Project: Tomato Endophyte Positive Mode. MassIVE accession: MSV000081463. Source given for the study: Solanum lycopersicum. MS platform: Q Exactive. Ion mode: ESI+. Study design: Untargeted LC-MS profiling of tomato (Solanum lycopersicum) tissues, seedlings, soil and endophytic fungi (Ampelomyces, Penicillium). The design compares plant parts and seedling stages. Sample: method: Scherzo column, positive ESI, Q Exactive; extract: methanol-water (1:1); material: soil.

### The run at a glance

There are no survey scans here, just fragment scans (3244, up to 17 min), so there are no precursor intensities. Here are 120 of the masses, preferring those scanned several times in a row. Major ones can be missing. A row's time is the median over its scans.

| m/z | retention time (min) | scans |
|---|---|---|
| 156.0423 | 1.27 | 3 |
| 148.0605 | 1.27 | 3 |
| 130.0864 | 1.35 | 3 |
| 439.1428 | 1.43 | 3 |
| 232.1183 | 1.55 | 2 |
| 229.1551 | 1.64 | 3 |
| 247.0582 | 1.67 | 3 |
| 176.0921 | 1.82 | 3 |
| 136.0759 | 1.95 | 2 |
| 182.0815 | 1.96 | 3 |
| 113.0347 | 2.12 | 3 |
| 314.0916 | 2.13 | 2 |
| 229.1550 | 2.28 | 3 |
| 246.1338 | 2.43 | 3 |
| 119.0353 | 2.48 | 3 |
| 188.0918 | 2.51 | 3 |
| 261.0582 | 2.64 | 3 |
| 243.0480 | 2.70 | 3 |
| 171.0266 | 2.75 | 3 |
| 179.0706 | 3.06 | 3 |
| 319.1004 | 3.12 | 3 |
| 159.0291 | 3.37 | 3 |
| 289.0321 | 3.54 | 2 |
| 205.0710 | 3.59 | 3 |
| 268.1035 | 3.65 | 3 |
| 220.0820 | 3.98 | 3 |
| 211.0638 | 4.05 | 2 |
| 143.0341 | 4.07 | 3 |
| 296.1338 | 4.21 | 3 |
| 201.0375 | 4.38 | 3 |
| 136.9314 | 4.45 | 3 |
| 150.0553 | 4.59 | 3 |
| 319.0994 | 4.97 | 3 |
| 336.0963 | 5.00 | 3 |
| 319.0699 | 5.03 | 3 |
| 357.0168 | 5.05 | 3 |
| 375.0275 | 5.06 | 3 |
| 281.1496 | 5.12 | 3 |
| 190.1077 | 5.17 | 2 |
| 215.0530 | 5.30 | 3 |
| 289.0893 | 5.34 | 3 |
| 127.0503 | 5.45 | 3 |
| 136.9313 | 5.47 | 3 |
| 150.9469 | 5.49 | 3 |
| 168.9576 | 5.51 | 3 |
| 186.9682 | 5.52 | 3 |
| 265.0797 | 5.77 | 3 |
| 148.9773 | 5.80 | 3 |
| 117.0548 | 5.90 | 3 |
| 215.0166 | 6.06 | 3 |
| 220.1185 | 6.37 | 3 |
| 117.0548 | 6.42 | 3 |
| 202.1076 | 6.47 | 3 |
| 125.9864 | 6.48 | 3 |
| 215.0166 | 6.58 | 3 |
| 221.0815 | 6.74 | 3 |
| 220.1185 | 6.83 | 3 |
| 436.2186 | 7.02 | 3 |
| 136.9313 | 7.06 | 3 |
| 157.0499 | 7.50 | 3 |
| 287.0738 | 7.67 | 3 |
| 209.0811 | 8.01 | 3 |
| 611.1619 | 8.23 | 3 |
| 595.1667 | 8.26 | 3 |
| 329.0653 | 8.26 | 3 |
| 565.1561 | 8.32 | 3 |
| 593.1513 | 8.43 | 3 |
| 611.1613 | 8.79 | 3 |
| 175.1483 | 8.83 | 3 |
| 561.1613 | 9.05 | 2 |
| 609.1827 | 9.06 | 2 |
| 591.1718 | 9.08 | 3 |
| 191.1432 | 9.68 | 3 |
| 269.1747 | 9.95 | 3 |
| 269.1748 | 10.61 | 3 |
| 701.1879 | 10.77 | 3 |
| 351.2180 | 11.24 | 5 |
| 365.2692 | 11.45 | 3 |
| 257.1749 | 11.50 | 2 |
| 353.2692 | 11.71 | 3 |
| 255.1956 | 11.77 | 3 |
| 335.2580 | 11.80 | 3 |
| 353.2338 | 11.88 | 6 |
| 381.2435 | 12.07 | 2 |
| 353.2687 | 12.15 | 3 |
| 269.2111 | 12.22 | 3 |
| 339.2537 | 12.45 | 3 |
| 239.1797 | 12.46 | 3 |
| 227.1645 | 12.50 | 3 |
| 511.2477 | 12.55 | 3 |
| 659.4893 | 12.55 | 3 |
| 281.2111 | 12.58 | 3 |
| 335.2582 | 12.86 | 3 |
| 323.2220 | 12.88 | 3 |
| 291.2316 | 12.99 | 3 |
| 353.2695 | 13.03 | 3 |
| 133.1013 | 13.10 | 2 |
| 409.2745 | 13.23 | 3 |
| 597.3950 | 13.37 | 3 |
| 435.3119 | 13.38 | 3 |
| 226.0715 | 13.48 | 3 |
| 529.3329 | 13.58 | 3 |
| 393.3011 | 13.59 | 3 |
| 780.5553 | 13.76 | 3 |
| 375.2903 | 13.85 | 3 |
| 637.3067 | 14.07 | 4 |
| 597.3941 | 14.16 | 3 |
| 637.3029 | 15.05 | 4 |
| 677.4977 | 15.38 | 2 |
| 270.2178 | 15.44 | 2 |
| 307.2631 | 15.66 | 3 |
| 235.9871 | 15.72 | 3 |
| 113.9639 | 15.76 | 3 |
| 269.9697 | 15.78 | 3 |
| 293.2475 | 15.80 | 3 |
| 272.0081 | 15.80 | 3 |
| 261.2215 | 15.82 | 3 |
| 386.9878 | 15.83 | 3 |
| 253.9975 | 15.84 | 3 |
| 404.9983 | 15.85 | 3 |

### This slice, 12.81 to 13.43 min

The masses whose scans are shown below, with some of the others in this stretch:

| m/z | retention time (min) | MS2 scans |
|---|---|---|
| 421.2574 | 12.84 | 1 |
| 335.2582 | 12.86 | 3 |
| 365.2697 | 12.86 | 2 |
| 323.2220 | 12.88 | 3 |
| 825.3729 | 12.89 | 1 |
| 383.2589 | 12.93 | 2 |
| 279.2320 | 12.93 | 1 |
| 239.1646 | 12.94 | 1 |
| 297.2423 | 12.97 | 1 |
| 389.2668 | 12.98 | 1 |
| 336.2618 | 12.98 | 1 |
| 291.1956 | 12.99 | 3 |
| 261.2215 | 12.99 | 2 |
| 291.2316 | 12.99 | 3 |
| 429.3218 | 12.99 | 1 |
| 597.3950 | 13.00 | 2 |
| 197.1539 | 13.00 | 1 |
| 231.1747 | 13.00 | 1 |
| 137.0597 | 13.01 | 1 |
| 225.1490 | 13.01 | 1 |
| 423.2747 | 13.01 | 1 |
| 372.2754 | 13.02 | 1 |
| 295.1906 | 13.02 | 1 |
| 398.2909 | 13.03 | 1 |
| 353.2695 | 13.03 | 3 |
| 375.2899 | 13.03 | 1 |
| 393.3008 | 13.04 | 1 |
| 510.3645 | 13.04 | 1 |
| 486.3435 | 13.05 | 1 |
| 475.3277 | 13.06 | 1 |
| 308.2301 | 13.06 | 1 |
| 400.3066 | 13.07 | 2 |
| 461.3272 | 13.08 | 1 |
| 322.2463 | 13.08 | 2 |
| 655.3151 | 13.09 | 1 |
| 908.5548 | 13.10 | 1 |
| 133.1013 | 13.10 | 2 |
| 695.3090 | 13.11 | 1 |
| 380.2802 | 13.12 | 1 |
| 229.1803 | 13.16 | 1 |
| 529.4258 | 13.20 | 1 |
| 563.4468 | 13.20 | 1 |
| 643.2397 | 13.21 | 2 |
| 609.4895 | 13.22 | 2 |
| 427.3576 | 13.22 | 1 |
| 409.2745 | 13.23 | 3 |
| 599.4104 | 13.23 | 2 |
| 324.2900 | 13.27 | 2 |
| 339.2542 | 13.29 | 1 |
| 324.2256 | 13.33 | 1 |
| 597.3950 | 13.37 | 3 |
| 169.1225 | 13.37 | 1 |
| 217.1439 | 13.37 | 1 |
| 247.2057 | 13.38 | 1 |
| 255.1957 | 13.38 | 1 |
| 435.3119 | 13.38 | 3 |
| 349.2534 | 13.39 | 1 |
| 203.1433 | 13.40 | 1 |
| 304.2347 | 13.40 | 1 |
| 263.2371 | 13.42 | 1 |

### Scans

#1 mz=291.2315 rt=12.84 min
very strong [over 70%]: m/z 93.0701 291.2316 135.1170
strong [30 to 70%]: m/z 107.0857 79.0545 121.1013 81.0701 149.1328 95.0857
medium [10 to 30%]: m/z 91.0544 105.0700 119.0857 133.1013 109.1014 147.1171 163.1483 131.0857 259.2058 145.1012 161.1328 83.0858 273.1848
The ion is C19H31O2+.
Fragment ions: 291.2316 = C19H31O2+ (precursor) | 259.2058 = C18H27O+ loss of CH4O | 163.1483 = C12H19+ | 161.1328 = C12H17+ | 149.1328 = C11H17+ | 147.1171 = C11H15+ | 145.1012 = C11H13+ | 135.1170 = C10H15+ | 133.1013 = C10H13+ | 131.0857 = C10H11+ | 121.1013 = C9H13+ | 119.0857 = C9H11+ | 109.1014 = C8H13+ | 107.0857 = C8H11+ | 105.0700 = C8H9+ | 95.0857 = C7H11+ | 93.0701 = C7H9+ | 91.0544 = C7H7+ | 83.0858 = C6H11+ | 81.0701 = C6H9+ | 79.0545 = C6H7+

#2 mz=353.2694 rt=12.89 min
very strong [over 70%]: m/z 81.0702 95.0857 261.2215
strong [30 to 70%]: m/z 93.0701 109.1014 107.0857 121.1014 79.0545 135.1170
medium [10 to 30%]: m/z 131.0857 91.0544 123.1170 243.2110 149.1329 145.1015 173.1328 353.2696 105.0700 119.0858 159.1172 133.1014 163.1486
Tentatively the lipid MG 18:3 (C21H36O4, [M+H]+).
Fragment ions: 353.2696 = C21H37O4+ (precursor) | 261.2215 = C18H29O+ loss of C3H8O3 | 243.2110 = C18H27+ | 173.1328 = C13H17+ | 163.1486 = C12H19+ | 159.1172 = C12H15+ | 149.1329 = C11H17+ | 145.1015 = C11H13+ | 135.1170 = C10H15+ | 133.1014 = C10H13+ | 131.0857 = C10H11+ | 123.1170 = C9H15+ | 121.1014 = C9H13+ | 119.0858 = C9H11+ | 109.1014 = C8H13+ | 107.0857 = C8H11+ | 105.0700 = C8H9+ | 95.0857 = C7H11+ | 93.0701 = C7H9+ | 91.0544 = C7H7+ | 81.0702 = C6H9+ | 79.0545 = C6H7+

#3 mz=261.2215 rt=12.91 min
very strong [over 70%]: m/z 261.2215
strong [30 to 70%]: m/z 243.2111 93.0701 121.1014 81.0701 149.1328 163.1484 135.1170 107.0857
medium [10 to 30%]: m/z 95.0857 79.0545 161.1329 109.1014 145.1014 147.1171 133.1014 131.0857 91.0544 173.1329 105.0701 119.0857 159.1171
The ion is C18H29O+.
Fragment ions: 261.2215 = C18H29O+ (precursor) | 243.2111 = C18H27+ loss of H2O | 173.1329 = C13H17+ loss of C5H12O | 163.1484 = C12H19+ loss of C6H10O | 161.1329 = C12H17+ | 159.1171 = C12H15+ | 149.1328 = C11H17+ | 147.1171 = C11H15+ | 145.1014 = C11H13+ | 135.1170 = C10H15+ | 133.1014 = C10H13+ | 131.0857 = C10H11+ | 121.1014 = C9H13+ | 119.0857 = C9H11+ | 109.1014 = C8H13+ | 107.0857 = C8H11+ | 105.0701 = C8H9+ | 95.0857 = C7H11+ | 93.0701 = C7H9+ | 91.0544 = C7H7+ | 81.0701 = C6H9+ | 79.0545 = C6H7+

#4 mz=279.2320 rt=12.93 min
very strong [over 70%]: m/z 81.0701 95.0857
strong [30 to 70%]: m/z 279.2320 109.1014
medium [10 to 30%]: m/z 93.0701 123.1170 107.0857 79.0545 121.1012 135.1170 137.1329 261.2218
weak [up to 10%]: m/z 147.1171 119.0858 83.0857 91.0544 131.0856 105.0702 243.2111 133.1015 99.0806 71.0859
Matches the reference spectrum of FA 18:3: C18H30O2, ion [M+H]+. Class: fatty acid.
Fragment ions: 279.2320 = C18H31O2+ (precursor) | 261.2218 = C18H29O+ loss of H2O | 243.2111 = C18H27+ loss of 2 H2O | 147.1171 = C11H15+ | 137.1329 = C10H17+ | 135.1170 = C10H15+ | 133.1015 = C10H13+ | 131.0856 = C10H11+ | 123.1170 = C9H15+ | 121.1012 = C9H13+ | 119.0858 = C9H11+ | 109.1014 = C8H13+ | 107.0857 = C8H11+ | 105.0702 = C8H9+ | 95.0857 = C7H11+ | 93.0701 = C7H9+ | 91.0544 = C7H7+ | 83.0857 = C6H11+ | 81.0701 = C6H9+ | 79.0545 = C6H7+

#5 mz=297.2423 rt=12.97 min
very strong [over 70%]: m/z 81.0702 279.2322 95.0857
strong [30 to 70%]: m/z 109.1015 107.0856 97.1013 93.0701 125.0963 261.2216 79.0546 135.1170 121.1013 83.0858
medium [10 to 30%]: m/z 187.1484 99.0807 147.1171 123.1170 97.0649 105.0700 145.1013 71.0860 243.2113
The ion is C18H33O3+.
Fragment ions: 279.2322 = C18H31O2+ loss of H2O | 261.2216 = C18H29O+ loss of 2 H2O | 243.2113 = C18H27+ loss of 3 H2O | 147.1171 = C11H15+ | 145.1013 = C11H13+ | 135.1170 = C10H15+ | 125.0963 = C8H13O+ | 123.1170 = C9H15+ | 121.1013 = C9H13+ | 109.1015 = C8H13+ | 107.0856 = C8H11+ | 105.0700 = C8H9+ | 99.0807 = C6H11O+ | 97.1013 = C7H13+ | 97.0649 = C6H9O+ | 95.0857 = C7H11+ | 93.0701 = C7H9+ | 83.0858 = C6H11+ | 81.0702 = C6H9+ | 79.0546 = C6H7+ | 71.0860 = C5H11+

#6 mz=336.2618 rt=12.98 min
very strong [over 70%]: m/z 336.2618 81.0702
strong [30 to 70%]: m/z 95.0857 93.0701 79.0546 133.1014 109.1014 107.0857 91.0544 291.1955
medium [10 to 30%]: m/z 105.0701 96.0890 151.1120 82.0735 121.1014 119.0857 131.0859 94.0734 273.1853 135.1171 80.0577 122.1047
Tentatively the lipid MG 18:3 (C21H36O4, [M+H-H2O]+). What was isolated is the M+1 isotope of that ion.

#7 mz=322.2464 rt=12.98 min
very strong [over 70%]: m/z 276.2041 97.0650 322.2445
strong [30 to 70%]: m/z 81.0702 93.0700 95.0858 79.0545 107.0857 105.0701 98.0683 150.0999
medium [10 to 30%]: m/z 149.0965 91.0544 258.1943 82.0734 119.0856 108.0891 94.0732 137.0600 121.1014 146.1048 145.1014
Ion C20H33O3+, likely [M+H]+ of C20H32O3; structure open. What was isolated is the M+1 isotope of that ion.

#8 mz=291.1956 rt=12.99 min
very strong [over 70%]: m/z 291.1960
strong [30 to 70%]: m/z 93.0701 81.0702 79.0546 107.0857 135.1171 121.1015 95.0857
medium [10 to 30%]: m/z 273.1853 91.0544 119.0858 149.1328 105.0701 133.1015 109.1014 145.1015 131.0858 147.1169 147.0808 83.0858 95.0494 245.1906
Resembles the [M+H-H2O]+ spectrum of FA 18:3;O (m/z 277.2162); the precursor differs by +O -H2. 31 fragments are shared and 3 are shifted. Ion formula C18H27O3+. Most simply CH2 oxidized to a carbonyl, position undetermined. Treat the relationship as a lead only.
Fragment ions: 291.1960 = C18H27O3+ (precursor) | 273.1853 = C18H25O2+ loss of H2O | 149.1328 = C11H17+ | 147.1169 = C11H15+ | 147.0808 = C10H11O+ | 145.1015 = C11H13+ | 135.1171 = C10H15+ | 133.1015 = C10H13+ | 131.0858 = C10H11+ | 121.1015 = C9H13+ | 119.0858 = C9H11+ | 109.1014 = C8H13+ | 107.0857 = C8H11+ | 105.0701 = C8H9+ | 95.0857 = C7H11+ | 95.0494 = C6H7O+ | 93.0701 = C7H9+ | 91.0544 = C7H7+ | 83.0858 = C6H11+ | 81.0702 = C6H9+ | 79.0546 = C6H7+

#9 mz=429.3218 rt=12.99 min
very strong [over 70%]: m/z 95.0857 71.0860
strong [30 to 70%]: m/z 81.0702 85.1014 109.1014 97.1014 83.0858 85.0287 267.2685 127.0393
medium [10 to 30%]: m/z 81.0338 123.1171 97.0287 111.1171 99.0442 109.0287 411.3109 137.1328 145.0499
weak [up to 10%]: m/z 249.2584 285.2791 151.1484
The ion is C24H45O6+.
Fragment ions: 411.3109 = C24H43O5+ loss of H2O | 285.2791 = C18H37O2+ | 267.2685 = C18H35O+ | 249.2584 = C18H33+ | 151.1484 = C11H19+ | 145.0499 = C6H9O4+ | 137.1328 = C10H17+ | 127.0393 = C6H7O3+ | 123.1171 = C9H15+ | 111.1171 = C8H15+ | 109.1014 = C8H13+ | 109.0287 = C6H5O2+ | 99.0442 = C5H7O2+ | 97.1014 = C7H13+ | 97.0287 = C5H5O2+ | 95.0857 = C7H11+ | 85.1014 = C6H13+ | 85.0287 = C4H5O2+ | 83.0858 = C6H11+ | 81.0702 = C6H9+ | 81.0338 = C5H5O+ | 71.0860 = C5H11+

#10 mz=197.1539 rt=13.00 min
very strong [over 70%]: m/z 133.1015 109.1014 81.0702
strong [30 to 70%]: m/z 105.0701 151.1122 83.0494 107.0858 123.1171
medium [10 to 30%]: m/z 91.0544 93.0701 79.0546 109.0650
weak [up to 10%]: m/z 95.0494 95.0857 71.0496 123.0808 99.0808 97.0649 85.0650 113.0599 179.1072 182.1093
The ion is C12H21O2+.
Fragment ions: 151.1122 = C10H15O+ loss of C2H6O | 133.1015 = C10H13+ | 123.1171 = C9H15+ loss of C3H6O2 | 123.0808 = C8H11O+ loss of C4H10O | 113.0599 = C6H9O2+ loss of C6H12 | 109.1014 = C8H13+ loss of C4H8O2 | 109.0650 = C7H9O+ loss of C5H12O | 107.0858 = C8H11+ loss of C4H10O2 | 105.0701 = C8H9+ | 99.0808 = C6H11O+ loss of C6H10O | 97.0649 = C6H9O+ | 95.0857 = C7H11+ | 95.0494 = C6H7O+ | 93.0701 = C7H9+ | 91.0544 = C7H7+ | 85.0650 = C5H9O+ | 83.0494 = C5H7O+ | 81.0702 = C6H9+ | 79.0546 = C6H7+ | 71.0496 = C4H7O+

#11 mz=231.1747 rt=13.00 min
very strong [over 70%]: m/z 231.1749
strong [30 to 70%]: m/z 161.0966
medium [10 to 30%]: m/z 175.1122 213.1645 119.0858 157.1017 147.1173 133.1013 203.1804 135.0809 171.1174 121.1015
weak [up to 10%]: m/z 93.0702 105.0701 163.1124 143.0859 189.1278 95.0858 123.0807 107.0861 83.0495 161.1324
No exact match. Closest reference: Nootkatone, C=C(C)C1CCC2=CC(=O)CC(C)C2(C)C1 ([M+H]+ 219.1743), shifted by +12.0000 (+C). (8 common, 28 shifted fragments) Ion C16H23O+, neutral C16H22O. Treat the relationship as a lead only.
Fragment ions: 231.1749 = C16H23O+ (precursor) | 213.1645 = C16H21+ loss of H2O | 203.1804 = C15H23+ loss of CO | 189.1278 = C13H17O+ loss of C3H6 | 175.1122 = C12H15O+ loss of C4H8 | 171.1174 = C13H15+ loss of C3H8O | 163.1124 = C11H15O+ loss of C5H8 | 161.1324 = C12H17+ loss of C4H6O | 161.0966 = C11H13O+ loss of C5H10 | 157.1017 = C12H13+ loss of C4H10O | 147.1173 = C11H15+ loss of C5H8O | 143.0859 = C11H11+ loss of C5H12O | 135.0809 = C9H11O+ loss of C7H12 | 133.1013 = C10H13+ loss of C6H10O | 123.0807 = C8H11O+ | 121.1015 = C9H13+ | 119.0858 = C9H11+ | 107.0861 = C8H11+ | 105.0701 = C8H9+ | 95.0858 = C7H11+ | 93.0702 = C7H9+ | 83.0495 = C5H7O+

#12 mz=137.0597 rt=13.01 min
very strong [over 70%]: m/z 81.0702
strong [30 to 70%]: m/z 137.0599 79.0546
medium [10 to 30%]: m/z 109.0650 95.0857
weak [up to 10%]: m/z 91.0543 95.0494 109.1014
The ion is C8H9O2+.
Fragment ions: 137.0599 = C8H9O2+ (precursor) | 109.0650 = C7H9O+ loss of CO | 91.0543 = C7H7+ loss of CH2O2 | 81.0702 = C6H9+ loss of C2O2 | 79.0546 = C6H7+ loss of C2H2O2

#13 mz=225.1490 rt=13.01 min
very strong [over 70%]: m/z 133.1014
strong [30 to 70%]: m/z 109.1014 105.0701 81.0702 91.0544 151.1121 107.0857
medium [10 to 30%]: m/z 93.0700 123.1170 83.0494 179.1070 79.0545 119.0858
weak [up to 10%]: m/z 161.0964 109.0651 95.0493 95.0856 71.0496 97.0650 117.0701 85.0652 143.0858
Ion C13H21O3+, likely [M+H]+ of C13H20O3; structure open.
Fragment ions: 179.1070 = C11H15O2+ loss of C2H6O | 161.0964 = C11H13O+ | 151.1121 = C10H15O+ loss of C3H6O2 | 133.1014 = C10H13+ loss of C3H8O3 | 123.1170 = C9H15+ | 119.0858 = C9H11+ | 109.1014 = C8H13+ | 109.0651 = C7H9O+ | 107.0857 = C8H11+ | 105.0701 = C8H9+ | 97.0650 = C6H9O+ | 95.0856 = C7H11+ | 95.0493 = C6H7O+ | 93.0700 = C7H9+ | 91.0544 = C7H7+ | 83.0494 = C5H7O+ | 81.0702 = C6H9+ | 79.0545 = C6H7+ | 71.0496 = C4H7O+

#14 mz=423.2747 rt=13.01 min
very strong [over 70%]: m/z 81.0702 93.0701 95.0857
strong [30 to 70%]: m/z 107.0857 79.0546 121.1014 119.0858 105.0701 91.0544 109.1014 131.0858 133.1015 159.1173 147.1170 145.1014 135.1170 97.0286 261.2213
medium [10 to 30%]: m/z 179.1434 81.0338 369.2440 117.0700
The ion is C24H39O6+.
Fragment ions: 369.2440 = C24H33O3+ loss of 3 H2O | 261.2213 = C18H29O+ | 179.1434 = C12H19O+ | 159.1173 = C12H15+ | 147.1170 = C11H15+ | 145.1014 = C11H13+ | 135.1170 = C10H15+ | 133.1015 = C10H13+ | 131.0858 = C10H11+ | 121.1014 = C9H13+ | 119.0858 = C9H11+ | 117.0700 = C9H9+ | 109.1014 = C8H13+ | 107.0857 = C8H11+ | 105.0701 = C8H9+ | 97.0286 = C5H5O2+ | 95.0857 = C7H11+ | 93.0701 = C7H9+ | 91.0544 = C7H7+ | 81.0702 = C6H9+ | 81.0338 = C5H5O+ | 79.0546 = C6H7+

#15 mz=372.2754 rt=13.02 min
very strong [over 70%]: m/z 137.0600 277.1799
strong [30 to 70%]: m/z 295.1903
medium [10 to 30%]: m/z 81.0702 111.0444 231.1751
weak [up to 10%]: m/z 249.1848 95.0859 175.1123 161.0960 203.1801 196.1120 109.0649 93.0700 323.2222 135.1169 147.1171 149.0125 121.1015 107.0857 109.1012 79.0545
Ion formula probably C20H38NO5+.
Fragment ions: 323.2222 = C19H31O4+ | 295.1903 = C17H27O4+ | 277.1799 = C17H25O3+ | 203.1801 = C15H23+ | 196.1120 = C14H14N+ | 175.1123 = C12H15O+ | 161.0960 = C11H13O+ | 147.1171 = C11H15+ | 137.0600 = C8H9O2+ | 135.1169 = C10H15+ | 121.1015 = C9H13+ | 111.0444 = C6H7O2+ | 109.1012 = C8H13+ | 109.0649 = C7H9O+ | 107.0857 = C8H11+ | 95.0859 = C7H11+ | 93.0700 = C7H9+ | 81.0702 = C6H9+ | 79.0545 = C6H7+

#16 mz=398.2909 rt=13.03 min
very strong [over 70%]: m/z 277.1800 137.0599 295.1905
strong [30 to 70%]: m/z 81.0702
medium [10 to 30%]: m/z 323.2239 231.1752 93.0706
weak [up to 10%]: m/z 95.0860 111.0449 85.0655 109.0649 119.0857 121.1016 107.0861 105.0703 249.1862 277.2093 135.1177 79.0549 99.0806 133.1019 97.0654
Ion formula probably C22H40NO5+.
Fragment ions: 295.1905 = C17H27O4+ | 249.1862 = C16H25O2+ | 137.0599 = C8H9O2+ | 135.1177 = C10H15+ | 133.1019 = C10H13+ | 121.1016 = C9H13+ | 119.0857 = C9H11+ | 111.0449 = C6H7O2+ | 109.0649 = C7H9O+ | 107.0861 = C8H11+ | 105.0703 = C8H9+ | 99.0806 = C6H11O+ | 97.0654 = C6H9O+ | 95.0860 = C7H11+ | 93.0706 = C7H9+ | 85.0655 = C5H9O+ | 81.0702 = C6H9+ | 79.0549 = C6H7+

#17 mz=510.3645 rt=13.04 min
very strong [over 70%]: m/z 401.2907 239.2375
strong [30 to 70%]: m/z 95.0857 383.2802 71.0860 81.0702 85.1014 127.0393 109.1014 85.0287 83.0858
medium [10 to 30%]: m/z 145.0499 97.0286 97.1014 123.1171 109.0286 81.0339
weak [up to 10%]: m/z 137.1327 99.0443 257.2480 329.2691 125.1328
[M+NH4]+ of C25H48O9; a weak lead is CCCCCCCCCCCCCCCC(=O)OCC1OC(OCC(O)CO)C(O)C(O)C1O or something close to it.
Possible structures for C25H48O9 [M+NH4]+ (probability): 23% CCCCCCCCCCCCCCCC(=O)OCC1OC(OCC(O)CO)C(O)C(O)C1O | 77% not listed
Fragment ions: 401.2907 = C22H41O6+ | 383.2802 = C22H39O5+ | 329.2691 = C19H37O4+ | 257.2480 = C16H33O2+ | 239.2375 = C16H31O+ | 145.0499 = C6H9O4+ | 137.1327 = C10H17+ | 127.0393 = C6H7O3+ | 125.1328 = C9H17+ | 123.1171 = C9H15+ | 109.1014 = C8H13+ | 109.0286 = C6H5O2+ | 99.0443 = C5H7O2+ | 97.1014 = C7H13+ | 97.0286 = C5H5O2+ | 95.0857 = C7H11+ | 85.1014 = C6H13+ | 85.0287 = C4H5O2+ | 83.0858 = C6H11+ | 81.0702 = C6H9+ | 81.0339 = C5H5O+ | 71.0860 = C5H11+

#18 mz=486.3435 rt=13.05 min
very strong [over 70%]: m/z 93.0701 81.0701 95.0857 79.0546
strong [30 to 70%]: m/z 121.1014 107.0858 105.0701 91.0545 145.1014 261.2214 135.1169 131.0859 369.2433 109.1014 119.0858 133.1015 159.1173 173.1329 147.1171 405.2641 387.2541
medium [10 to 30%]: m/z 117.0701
Ion C26H48NO7+, likely [M+NH4]+ of C26H44O7; structure open.
Possible structures for C26H44O7 [M+NH4]+ (probability): 48% CCC=CCC=CCC=CCCCCCCCC(=O)OCC1OC(OCC)C(O)C(O)C1O | 52% not listed
Fragment ions: 405.2641 = C24H37O5+ | 387.2541 = C24H35O4+ | 369.2433 = C24H33O3+ | 261.2214 = C18H29O+ | 173.1329 = C13H17+ | 159.1173 = C12H15+ | 147.1171 = C11H15+ | 145.1014 = C11H13+ | 135.1169 = C10H15+ | 133.1015 = C10H13+ | 131.0859 = C10H11+ | 121.1014 = C9H13+ | 119.0858 = C9H11+ | 117.0701 = C9H9+ | 109.1014 = C8H13+ | 107.0858 = C8H11+ | 105.0701 = C8H9+ | 95.0857 = C7H11+ | 93.0701 = C7H9+ | 91.0545 = C7H7+ | 81.0701 = C6H9+ | 79.0546 = C6H7+

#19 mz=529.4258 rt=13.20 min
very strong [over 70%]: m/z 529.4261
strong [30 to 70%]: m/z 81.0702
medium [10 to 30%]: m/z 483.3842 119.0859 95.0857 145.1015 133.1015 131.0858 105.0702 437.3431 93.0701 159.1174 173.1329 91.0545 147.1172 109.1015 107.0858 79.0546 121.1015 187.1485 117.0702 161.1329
The ion is C34H57O4+.
Fragment ions: 529.4261 = C34H57O4+ (precursor) | 483.3842 = C32H51O3+ loss of C2H6O | 187.1485 = C14H19+ | 173.1329 = C13H17+ | 161.1329 = C12H17+ | 159.1174 = C12H15+ | 147.1172 = C11H15+ | 145.1015 = C11H13+ | 133.1015 = C10H13+ | 131.0858 = C10H11+ | 121.1015 = C9H13+ | 119.0859 = C9H11+ | 117.0702 = C9H9+ | 109.1015 = C8H13+ | 107.0858 = C8H11+ | 105.0702 = C8H9+ | 95.0857 = C7H11+ | 93.0701 = C7H9+ | 91.0545 = C7H7+ | 81.0702 = C6H9+ | 79.0546 = C6H7+

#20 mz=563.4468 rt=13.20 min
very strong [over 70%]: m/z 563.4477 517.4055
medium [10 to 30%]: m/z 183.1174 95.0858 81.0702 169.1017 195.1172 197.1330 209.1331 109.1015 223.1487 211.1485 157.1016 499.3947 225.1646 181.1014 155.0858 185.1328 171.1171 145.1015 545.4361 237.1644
Formula only (level 4): ion C38H59O3+; adduct uncertain.
Fragment ions: 563.4477 = C38H59O3+ (precursor) | 545.4361 = C38H57O2+ loss of H2O | 517.4055 = C36H53O2+ loss of C2H6O | 499.3947 = C36H51O+ | 237.1644 = C18H21+ | 225.1646 = C17H21+ | 223.1487 = C17H19+ | 211.1485 = C16H19+ | 209.1331 = C16H17+ | 197.1330 = C15H17+ | 195.1172 = C15H15+ | 185.1328 = C14H17+ | 183.1174 = C14H15+ | 181.1014 = C14H13+ | 171.1171 = C13H15+ | 169.1017 = C13H13+ | 157.1016 = C12H13+ | 155.0858 = C12H11+ | 145.1015 = C11H13+ | 109.1015 = C8H13+ | 95.0858 = C7H11+ | 81.0702 = C6H9+

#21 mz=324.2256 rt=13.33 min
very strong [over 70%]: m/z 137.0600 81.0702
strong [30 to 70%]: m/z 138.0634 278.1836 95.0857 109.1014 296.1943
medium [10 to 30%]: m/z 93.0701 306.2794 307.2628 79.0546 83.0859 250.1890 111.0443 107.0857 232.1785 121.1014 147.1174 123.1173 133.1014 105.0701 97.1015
Mass differences fit C2H4 to 296.1943, C2H6O to 278.1836. Fragments with one fitting formula: 123.1173 C9H15+, 121.1014 C9H13+, 111.0443 C6H7O2+, 109.1014 C8H13+, 107.0857 C8H11+, 105.0701 C8H9+, 97.1015 C7H13+, 95.0857 C7H11+, 93.0701 C7H9+, 83.0859 C6H11+, 81.0702 C6H9+, 79.0546 C6H7+.

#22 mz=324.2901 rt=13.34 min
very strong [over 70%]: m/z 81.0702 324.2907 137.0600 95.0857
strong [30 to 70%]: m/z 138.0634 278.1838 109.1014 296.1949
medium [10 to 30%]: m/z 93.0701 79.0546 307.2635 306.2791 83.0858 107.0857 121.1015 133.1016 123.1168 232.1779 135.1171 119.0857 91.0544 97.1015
Ion C20H38NO2+, likely [M+H]+ of C20H37NO2; structure open.
Fragment ions: 324.2907 = C20H38NO2+ (precursor) | 307.2635 = C20H35O2+ loss of NH3 | 306.2791 = C20H36NO+ loss of H2O | 137.0600 = C8H9O2+ | 135.1171 = C10H15+ | 133.1016 = C10H13+ | 123.1168 = C9H15+ | 121.1015 = C9H13+ | 119.0857 = C9H11+ | 109.1014 = C8H13+ | 107.0857 = C8H11+ | 97.1015 = C7H13+ | 95.0857 = C7H11+ | 93.0701 = C7H9+ | 91.0544 = C7H7+ | 83.0858 = C6H11+ | 81.0702 = C6H9+ | 79.0546 = C6H7+

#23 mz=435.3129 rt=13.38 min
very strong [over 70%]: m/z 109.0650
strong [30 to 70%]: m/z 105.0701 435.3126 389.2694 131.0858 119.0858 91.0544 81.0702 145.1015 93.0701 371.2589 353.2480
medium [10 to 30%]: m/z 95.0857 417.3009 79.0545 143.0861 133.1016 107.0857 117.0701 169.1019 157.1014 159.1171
The ion is C26H43O5+.
Fragment ions: 435.3126 = C26H43O5+ (precursor) | 417.3009 = C26H41O4+ loss of H2O | 389.2694 = C24H37O4+ loss of C2H6O | 371.2589 = C24H35O3+ | 353.2480 = C24H33O2+ | 169.1019 = C13H13+ | 159.1171 = C12H15+ | 157.1014 = C12H13+ | 145.1015 = C11H13+ | 143.0861 = C11H11+ | 133.1016 = C10H13+ | 131.0858 = C10H11+ | 119.0858 = C9H11+ | 117.0701 = C9H9+ | 109.0650 = C7H9O+ | 107.0857 = C8H11+ | 105.0701 = C8H9+ | 95.0857 = C7H11+ | 93.0701 = C7H9+ | 91.0544 = C7H7+ | 81.0702 = C6H9+ | 79.0545 = C6H7+

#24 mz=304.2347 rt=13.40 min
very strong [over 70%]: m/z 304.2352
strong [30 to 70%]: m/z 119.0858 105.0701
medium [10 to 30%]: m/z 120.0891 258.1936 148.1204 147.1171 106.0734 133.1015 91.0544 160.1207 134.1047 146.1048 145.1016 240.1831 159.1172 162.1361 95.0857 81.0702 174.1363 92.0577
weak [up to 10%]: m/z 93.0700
Mass differences fit C2H6O to 258.1936. Fragments with one fitting formula: 95.0857 C7H11+, 93.0700 C7H9+, 91.0544 C7H7+, 81.0702 C6H9+. Possible markers: 91.0544 (benzyl or tropylium).

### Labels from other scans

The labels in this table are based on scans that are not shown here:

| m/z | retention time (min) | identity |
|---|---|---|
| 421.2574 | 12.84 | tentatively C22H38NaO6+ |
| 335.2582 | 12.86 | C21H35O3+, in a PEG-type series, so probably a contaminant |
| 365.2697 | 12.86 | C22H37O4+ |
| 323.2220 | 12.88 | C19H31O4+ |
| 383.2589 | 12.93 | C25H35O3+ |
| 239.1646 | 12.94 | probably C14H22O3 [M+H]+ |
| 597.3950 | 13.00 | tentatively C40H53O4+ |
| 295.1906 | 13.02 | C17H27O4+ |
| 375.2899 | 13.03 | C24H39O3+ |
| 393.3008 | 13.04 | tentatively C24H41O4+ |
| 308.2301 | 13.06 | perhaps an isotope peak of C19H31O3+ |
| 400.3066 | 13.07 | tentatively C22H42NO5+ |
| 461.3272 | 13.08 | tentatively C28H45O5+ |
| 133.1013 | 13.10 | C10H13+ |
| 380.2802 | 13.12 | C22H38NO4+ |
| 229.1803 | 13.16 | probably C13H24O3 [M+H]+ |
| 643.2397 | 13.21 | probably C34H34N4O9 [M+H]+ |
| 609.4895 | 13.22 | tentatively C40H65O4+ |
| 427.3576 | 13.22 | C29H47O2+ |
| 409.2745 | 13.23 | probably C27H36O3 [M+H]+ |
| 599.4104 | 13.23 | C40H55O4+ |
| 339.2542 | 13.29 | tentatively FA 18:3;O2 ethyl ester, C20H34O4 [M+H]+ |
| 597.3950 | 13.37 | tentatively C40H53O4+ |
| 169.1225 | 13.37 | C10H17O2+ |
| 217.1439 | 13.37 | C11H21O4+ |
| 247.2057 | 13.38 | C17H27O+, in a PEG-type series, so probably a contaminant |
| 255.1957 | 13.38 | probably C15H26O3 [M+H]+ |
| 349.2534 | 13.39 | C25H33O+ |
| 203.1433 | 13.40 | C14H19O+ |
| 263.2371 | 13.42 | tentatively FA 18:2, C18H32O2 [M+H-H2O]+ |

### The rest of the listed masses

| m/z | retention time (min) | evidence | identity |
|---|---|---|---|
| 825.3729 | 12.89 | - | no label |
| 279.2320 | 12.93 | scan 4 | putatively FA 18:3, C18H30O2 [M+H]+ |
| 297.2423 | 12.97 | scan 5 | C18H33O3+ |
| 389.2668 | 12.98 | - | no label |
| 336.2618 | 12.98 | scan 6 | perhaps an isotope peak of C21H35O3+ |
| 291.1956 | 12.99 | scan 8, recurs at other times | C18H27O3+ (perhaps background, or a peak's tail) |
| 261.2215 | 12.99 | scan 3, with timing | probably [M+H-H2O]+ of the molecule that gives 279.2320 (putatively FA 18:3) |
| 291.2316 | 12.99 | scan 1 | C19H31O2+, in a PEG-type series, so probably a contaminant |
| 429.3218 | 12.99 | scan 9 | C24H45O6+ |
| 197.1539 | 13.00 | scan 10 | C12H21O2+ |
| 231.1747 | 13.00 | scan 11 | probably C16H22O [M+H]+ |
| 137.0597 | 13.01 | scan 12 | C8H9O2+ |
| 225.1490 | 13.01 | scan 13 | probably C13H20O3 [M+H]+ |
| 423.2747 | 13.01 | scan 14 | C24H39O6+ |
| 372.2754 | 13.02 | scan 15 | tentatively C20H38NO5+ |
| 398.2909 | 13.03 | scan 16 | tentatively C22H40NO5+ |
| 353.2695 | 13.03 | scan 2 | tentatively MG 18:3, C21H36O4 [M+H]+ |
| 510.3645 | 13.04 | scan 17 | tentatively CCCCCCCCCCCCCCCC(=O)OCC1OC(OCC(O)CO)C(O)C(O)C1O or an isomer, C25H48O9 [M+NH4]+ |
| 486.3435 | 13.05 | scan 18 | probably C26H44O7 [M+NH4]+ |
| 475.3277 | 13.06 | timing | probably [M+H-H2O]+ of the molecule that gives 510.3645 (C25H48O9) |
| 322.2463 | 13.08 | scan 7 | perhaps an isotope peak of C20H33O3+ |
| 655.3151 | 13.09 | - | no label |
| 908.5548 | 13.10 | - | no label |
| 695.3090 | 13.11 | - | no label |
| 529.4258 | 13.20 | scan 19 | C34H57O4+ |
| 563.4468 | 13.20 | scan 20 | C38H59O3+ |
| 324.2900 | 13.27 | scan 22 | probably C20H37NO2 [M+H]+ |
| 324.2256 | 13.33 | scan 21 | no label |
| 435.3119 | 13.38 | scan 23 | C26H43O5+ |
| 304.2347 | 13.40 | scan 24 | no label |

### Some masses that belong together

- At 12.93 min, 2 masses probably come from one molecule, putatively FA 18:3 (C18H30O2): 279.2320 [M+H]+ and 261.2215 [M+H-H2O]+.
- At 13.04 min, 2 masses probably come from one molecule, tentatively CCCCCCCCCCCCCCCC(=O)OCC1OC(OCC(O)CO)C(O)C(O)C1O or an isomer (C25H48O9): 510.3645 [M+NH4]+ and 475.3277 [M+H-H2O]+.